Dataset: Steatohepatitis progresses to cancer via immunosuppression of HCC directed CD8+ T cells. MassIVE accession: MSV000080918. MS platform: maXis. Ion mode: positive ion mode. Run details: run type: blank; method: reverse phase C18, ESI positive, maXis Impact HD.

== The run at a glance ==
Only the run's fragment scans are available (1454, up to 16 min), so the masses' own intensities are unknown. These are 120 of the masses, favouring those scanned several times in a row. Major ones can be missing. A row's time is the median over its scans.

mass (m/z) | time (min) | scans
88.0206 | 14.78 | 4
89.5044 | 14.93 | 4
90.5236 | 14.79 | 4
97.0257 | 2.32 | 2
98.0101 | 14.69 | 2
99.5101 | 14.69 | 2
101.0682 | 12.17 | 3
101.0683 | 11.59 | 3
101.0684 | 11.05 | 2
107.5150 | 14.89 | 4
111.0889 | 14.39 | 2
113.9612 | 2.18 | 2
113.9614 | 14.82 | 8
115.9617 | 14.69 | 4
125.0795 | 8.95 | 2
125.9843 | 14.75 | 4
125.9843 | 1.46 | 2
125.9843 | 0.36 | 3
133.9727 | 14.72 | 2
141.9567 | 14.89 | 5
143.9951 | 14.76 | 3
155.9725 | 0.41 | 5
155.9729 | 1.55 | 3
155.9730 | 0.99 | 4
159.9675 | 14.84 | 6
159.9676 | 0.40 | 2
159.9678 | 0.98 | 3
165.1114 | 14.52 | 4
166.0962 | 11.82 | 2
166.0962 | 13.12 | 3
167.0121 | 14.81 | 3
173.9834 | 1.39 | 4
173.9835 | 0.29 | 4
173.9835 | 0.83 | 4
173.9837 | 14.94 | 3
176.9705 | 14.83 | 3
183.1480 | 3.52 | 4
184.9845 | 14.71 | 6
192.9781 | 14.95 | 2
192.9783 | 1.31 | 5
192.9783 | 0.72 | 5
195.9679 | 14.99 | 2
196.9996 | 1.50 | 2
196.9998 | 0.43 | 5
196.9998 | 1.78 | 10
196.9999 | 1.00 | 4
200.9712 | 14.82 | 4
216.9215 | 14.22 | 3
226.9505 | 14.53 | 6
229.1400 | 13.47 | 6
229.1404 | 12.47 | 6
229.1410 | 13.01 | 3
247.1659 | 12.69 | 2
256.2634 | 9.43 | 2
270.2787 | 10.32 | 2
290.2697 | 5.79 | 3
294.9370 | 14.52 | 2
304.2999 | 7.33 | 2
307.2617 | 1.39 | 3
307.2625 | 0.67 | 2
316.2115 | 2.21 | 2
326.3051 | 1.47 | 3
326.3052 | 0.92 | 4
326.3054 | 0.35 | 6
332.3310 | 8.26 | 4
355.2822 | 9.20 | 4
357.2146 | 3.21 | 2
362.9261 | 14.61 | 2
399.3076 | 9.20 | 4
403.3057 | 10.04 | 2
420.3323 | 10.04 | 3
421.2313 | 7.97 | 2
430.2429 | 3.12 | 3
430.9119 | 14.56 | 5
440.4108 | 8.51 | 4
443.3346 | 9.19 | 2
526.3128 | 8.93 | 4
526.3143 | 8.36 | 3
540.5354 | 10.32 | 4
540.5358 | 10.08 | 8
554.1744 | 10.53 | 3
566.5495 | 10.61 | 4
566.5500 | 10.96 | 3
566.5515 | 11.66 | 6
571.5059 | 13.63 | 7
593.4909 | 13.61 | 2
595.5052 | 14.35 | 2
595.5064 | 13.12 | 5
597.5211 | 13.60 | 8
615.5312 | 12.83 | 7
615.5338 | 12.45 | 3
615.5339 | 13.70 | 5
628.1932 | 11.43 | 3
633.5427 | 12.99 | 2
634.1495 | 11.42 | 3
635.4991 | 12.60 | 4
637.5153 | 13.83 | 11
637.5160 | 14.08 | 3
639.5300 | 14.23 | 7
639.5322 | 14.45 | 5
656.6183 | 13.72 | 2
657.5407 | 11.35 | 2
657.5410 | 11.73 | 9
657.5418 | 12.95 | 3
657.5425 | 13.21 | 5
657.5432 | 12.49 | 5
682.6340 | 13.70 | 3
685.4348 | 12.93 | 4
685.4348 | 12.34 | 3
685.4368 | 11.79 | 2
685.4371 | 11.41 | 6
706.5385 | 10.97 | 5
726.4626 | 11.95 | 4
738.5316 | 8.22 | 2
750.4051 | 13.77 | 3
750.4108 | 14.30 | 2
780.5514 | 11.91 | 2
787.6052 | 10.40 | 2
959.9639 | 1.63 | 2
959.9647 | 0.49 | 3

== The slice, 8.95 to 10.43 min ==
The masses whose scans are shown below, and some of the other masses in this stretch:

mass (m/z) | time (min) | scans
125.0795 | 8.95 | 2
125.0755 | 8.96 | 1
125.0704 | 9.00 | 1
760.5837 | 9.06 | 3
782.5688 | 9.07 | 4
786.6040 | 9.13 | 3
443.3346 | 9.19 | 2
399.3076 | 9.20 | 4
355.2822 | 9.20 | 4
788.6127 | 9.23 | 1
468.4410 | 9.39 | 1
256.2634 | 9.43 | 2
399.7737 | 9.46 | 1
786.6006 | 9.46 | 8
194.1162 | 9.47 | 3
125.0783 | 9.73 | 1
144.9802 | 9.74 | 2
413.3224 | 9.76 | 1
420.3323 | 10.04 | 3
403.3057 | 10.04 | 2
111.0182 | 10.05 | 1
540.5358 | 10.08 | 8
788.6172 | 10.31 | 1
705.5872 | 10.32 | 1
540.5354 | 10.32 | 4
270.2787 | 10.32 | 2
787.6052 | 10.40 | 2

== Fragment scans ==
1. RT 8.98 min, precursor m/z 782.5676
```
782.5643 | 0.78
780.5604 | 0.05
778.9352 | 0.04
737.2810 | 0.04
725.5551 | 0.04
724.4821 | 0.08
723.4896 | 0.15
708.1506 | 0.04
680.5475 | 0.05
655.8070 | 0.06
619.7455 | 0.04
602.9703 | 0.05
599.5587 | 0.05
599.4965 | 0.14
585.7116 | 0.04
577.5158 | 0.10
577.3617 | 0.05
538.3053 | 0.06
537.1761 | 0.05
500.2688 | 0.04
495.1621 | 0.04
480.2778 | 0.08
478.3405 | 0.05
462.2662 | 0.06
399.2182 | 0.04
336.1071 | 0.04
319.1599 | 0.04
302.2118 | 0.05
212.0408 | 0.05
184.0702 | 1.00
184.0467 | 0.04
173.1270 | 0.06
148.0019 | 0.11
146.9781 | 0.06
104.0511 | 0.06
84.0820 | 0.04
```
Composition C42H82NNaO8P+; not identified further. This ion alone may not settle the call.
Peak formulas, by exact mass: 725.5551 = C42H78O7P+ | 724.4821 = C38H72NNaO8P+ | 723.4896 = C39H73NaO8P+ | 462.2662 = C22H41NO7P+ | 104.0511 = C7H6N+

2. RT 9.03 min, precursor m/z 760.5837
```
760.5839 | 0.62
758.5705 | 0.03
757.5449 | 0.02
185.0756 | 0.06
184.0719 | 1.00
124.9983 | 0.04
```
phosphatidylcholine; PC 34:1; C42H82NO8P; [M+H]+.
Peak formulas, by exact mass: 760.5839 = C42H83NO8P+ (precursor) | 184.0719 = C5H15NO4P+ | 124.9983 = C2H6O4P+

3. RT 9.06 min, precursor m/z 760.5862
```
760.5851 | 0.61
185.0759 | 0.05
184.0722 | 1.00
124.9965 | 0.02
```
PC 34:1, C42H82NO8P, [M+H]+; phosphatidylcholine by its class-specific fragments.
Peak formulas, by exact mass: 760.5851 = C42H83NO8P+ (precursor) | 184.0722 = C5H15NO4P+

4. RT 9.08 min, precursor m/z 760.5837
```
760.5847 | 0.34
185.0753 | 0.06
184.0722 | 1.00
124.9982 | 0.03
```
phosphatidylcholine; PC 34:1; C42H82NO8P; [M+H]+.
Peak formulas, by exact mass: 760.5847 = C42H83NO8P+ (precursor) | 184.0722 = C5H15NO4P+

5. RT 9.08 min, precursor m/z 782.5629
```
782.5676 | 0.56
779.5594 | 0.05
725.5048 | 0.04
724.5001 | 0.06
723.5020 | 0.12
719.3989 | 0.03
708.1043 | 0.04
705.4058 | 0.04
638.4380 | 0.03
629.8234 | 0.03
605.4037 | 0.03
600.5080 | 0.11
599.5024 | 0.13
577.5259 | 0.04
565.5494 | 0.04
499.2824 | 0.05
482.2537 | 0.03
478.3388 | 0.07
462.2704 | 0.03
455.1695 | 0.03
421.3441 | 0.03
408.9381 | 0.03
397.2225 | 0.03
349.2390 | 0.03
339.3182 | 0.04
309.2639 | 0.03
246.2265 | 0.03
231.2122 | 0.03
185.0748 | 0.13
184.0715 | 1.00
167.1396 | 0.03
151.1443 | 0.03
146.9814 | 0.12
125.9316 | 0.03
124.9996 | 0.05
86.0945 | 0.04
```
A weak lead: PC 36:4, C44H80NO8P, [M+H]+. This scan alone may not settle the call.
Peak formulas, by exact mass: 782.5676 = C44H81NO8P+ (precursor) | 725.5048 = C41H74O8P+ | 723.5020 = C41H72O8P+ | 599.5024 = C39H67O4+ | 577.5259 = C34H74O4P+ | 499.2824 = C26H44O7P+ | 184.0715 = C5H15NO4P+ | 124.9996 = C2H6O4P+

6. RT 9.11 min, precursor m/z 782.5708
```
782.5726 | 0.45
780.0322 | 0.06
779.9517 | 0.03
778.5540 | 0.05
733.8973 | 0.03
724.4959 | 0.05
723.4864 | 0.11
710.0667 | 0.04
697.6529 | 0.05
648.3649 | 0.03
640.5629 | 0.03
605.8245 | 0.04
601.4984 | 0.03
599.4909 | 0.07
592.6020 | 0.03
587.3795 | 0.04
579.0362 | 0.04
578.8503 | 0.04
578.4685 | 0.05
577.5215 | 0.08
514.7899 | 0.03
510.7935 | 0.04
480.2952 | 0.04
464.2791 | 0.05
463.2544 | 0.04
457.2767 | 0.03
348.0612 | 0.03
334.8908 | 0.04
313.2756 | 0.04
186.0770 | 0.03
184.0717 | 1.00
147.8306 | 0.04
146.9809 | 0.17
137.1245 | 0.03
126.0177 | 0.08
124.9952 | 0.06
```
Composition C42H82NNaO8P+; not identified further. Class: Glycerophospholipids. This ion alone may not settle the call.
Peak formulas, by exact mass: 782.5726 = C42H82NNaO8P+ (precursor) | 724.4959 = C38H72NNaO8P+ | 723.4864 = C39H73NaO8P+ | 313.2756 = C19H37O3+ | 146.9809 = C2H5NaO4P+

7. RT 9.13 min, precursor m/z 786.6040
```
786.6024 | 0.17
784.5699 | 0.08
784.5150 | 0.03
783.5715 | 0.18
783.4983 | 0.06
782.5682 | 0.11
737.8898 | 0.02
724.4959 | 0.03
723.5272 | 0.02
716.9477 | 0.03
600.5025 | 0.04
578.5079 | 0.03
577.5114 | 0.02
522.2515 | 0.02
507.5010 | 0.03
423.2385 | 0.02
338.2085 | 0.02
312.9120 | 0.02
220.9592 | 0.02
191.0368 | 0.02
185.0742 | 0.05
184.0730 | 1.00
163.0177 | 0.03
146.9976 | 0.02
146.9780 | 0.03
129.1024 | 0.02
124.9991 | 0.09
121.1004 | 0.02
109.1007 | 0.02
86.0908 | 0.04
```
Composition C44H85NO8P+; not identified further.
Peak formulas, by exact mass: 786.6024 = C44H85NO8P+ (precursor) | 184.0730 = C5H15NO4P+ | 124.9991 = C2H6O4P+

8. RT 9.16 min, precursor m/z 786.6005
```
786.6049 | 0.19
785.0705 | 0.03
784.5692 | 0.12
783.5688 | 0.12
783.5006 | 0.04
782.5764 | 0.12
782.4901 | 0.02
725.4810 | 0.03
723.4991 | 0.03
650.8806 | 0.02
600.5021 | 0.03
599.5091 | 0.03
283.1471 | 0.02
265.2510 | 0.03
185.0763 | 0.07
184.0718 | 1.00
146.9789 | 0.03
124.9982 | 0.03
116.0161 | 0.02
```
Composition C44H85NO8P+; not identified further. Class: Glycerophospholipids.
Peak formulas, by exact mass: 786.6049 = C44H85NO8P+ (precursor) | 184.0718 = C5H15NO4P+

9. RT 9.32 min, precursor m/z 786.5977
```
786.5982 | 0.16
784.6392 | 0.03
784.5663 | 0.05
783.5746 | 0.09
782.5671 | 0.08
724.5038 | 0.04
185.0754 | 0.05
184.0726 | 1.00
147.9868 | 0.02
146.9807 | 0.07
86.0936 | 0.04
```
Composition C44H85NO8P+; not identified further.
Peak formulas, by exact mass: 786.5982 = C44H85NO8P+ (precursor) | 184.0726 = C5H15NO4P+

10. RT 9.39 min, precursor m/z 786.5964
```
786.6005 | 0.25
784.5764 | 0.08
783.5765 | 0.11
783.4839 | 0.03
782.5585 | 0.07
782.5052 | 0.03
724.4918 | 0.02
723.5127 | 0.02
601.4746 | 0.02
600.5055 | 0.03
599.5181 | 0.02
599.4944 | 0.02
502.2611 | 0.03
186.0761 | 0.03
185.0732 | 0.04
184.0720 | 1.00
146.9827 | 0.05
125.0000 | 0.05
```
Composition C44H85NO8P+; not identified further. Class: Glycerophospholipids. This scan alone may not settle the call.
Peak formulas, by exact mass: 786.6005 = C44H85NO8P+ (precursor) | 184.0720 = C5H15NO4P+ | 146.9827 = C4H4O4P+ | 125.0000 = C2H6O4P+

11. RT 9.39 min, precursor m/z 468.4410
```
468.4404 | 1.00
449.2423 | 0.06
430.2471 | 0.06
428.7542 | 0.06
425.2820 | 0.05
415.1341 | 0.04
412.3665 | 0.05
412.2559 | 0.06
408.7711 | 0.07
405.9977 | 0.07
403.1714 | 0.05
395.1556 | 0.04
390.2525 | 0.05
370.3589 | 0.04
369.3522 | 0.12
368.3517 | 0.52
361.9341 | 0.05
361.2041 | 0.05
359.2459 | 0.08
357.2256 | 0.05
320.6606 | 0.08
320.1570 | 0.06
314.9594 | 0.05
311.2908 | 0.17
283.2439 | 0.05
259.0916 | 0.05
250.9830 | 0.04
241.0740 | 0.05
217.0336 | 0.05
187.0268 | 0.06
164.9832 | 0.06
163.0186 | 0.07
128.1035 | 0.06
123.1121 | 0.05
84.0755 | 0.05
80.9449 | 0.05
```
Ion formula probably C29H58NO3+.

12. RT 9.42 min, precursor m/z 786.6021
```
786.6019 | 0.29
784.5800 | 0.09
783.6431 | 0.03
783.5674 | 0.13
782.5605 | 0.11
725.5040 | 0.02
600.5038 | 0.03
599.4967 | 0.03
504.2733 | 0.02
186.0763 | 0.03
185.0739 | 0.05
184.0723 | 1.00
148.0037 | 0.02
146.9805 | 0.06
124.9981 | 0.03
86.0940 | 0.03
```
Composition C44H85NO8P+; not identified further. Class: Glycerophospholipids.
Peak formulas, by exact mass: 786.6019 = C44H85NO8P+ (precursor) | 184.0723 = C5H15NO4P+

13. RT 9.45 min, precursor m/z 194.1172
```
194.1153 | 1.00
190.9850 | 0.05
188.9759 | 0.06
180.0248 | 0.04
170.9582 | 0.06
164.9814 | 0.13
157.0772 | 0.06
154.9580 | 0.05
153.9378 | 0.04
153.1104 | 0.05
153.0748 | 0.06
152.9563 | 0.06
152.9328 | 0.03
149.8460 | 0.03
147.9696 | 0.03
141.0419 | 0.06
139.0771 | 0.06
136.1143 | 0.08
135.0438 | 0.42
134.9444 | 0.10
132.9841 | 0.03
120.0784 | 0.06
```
Ion formula probably C11H16NO2+. This scan alone may not settle the call.

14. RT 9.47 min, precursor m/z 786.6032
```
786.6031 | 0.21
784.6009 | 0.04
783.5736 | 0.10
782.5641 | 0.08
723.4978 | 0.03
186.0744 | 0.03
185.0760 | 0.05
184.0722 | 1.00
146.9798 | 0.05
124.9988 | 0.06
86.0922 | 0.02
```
Composition C44H85NO8P+; not identified further. Class: Glycerophospholipids.
Peak formulas, by exact mass: 786.6031 = C44H85NO8P+ (precursor) | 184.0722 = C5H15NO4P+ | 124.9988 = C2H6O4P+

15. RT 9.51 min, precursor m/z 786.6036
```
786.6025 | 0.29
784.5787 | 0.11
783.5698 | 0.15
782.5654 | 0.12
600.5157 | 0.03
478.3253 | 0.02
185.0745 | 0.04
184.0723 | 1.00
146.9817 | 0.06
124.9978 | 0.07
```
Composition C44H85NO8P+; not identified further.
Peak formulas, by exact mass: 786.6025 = C44H85NO8P+ (precursor) | 184.0723 = C5H15NO4P+

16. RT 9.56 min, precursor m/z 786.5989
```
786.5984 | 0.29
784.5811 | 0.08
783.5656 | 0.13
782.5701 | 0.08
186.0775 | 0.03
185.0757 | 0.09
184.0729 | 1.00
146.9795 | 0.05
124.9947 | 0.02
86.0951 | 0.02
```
Composition C44H85NO8P+; not identified further.
Peak formulas, by exact mass: 786.5984 = C44H85NO8P+ (precursor) | 184.0729 = C5H15NO4P+

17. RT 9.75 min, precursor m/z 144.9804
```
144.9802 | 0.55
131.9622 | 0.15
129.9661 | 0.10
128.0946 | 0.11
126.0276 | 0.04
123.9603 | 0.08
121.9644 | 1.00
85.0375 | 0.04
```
Likely inorganic or metal-containing ion. This scan alone may not settle the call.

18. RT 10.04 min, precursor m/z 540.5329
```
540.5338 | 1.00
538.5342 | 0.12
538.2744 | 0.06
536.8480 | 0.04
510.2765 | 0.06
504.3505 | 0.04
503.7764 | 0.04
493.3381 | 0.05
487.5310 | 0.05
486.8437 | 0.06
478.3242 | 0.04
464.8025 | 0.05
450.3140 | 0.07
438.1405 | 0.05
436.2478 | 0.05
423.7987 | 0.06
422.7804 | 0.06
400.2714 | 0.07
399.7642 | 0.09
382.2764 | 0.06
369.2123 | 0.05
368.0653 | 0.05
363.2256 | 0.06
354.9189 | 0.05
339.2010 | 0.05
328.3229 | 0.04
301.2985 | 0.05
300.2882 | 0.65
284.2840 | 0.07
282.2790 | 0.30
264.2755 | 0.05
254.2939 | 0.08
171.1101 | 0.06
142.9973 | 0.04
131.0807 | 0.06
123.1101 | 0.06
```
Ion formula probably C34H70NO3+. This scan alone may not settle the call.
Peak formulas, by exact mass: 540.5338 = C34H70NO3+ (precursor) | 328.3229 = C20H42NO2+ | 300.2882 = C18H38NO2+ | 282.2790 = C18H36NO+

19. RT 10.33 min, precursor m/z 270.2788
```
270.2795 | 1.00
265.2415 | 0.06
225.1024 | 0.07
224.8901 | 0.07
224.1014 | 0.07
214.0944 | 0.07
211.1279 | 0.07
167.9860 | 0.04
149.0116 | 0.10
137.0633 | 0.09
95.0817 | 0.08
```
Ion formula probably C17H36NO+. This scan alone may not settle the call.

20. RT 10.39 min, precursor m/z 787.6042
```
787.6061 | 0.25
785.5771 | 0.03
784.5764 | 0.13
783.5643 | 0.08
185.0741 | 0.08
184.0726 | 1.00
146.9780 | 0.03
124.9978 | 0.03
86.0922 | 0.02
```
Ion formula probably C44H85NO8P+. Class: Glycerophospholipids. The selected precursor is its M+1 isotope peak.

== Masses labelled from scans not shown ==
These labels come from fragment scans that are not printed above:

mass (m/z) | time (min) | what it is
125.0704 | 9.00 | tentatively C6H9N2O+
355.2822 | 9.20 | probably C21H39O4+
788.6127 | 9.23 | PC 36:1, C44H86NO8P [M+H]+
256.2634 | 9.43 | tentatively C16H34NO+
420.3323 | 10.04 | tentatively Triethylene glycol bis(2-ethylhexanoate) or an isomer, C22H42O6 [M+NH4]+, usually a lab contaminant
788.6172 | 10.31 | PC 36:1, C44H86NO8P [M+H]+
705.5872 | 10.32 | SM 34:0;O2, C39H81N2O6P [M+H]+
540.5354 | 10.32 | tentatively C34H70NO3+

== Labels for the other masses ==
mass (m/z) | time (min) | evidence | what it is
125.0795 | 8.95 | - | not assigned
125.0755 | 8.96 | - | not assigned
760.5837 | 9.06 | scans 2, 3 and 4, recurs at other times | PC 34:1, C42H82NO8P [M+H]+ (perhaps background, or a peak's tail)
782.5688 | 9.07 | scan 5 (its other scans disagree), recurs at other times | tentatively PC 36:4, C44H80NO8P [M+H]+ (perhaps background, or a peak's tail)
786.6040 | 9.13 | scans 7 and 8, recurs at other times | C44H85NO8P+ (perhaps background, or a peak's tail)
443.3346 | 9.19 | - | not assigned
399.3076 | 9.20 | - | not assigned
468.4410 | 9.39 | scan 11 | tentatively C29H58NO3+
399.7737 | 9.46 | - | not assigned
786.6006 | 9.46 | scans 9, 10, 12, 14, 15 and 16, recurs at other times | C44H85NO8P+ (perhaps background, or a peak's tail)
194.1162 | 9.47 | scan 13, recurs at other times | tentatively C11H16NO2+ (perhaps background, or a peak's tail)
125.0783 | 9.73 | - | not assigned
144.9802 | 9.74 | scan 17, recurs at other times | probably an inorganic or metal-containing ion (perhaps background, or a peak's tail)
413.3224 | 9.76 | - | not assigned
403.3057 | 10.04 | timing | probably [M+H]+ of the molecule that gives 420.3323 (tentatively Triethylene glycol bis(2-ethylhexanoate) or an isomer), usually a lab contaminant
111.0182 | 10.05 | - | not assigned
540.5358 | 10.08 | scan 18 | tentatively C34H70NO3+
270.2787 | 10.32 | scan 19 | tentatively C17H36NO+
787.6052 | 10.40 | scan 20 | perhaps an isotope peak of C44H85NO8P+

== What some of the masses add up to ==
- At 10.04 min, 2 masses probably come from one molecule, tentatively Triethylene glycol bis(2-ethylhexanoate) or an isomer (C22H42O6), usually a lab contaminant: 420.3323 [M+NH4]+ and 403.3057 [M+H]+.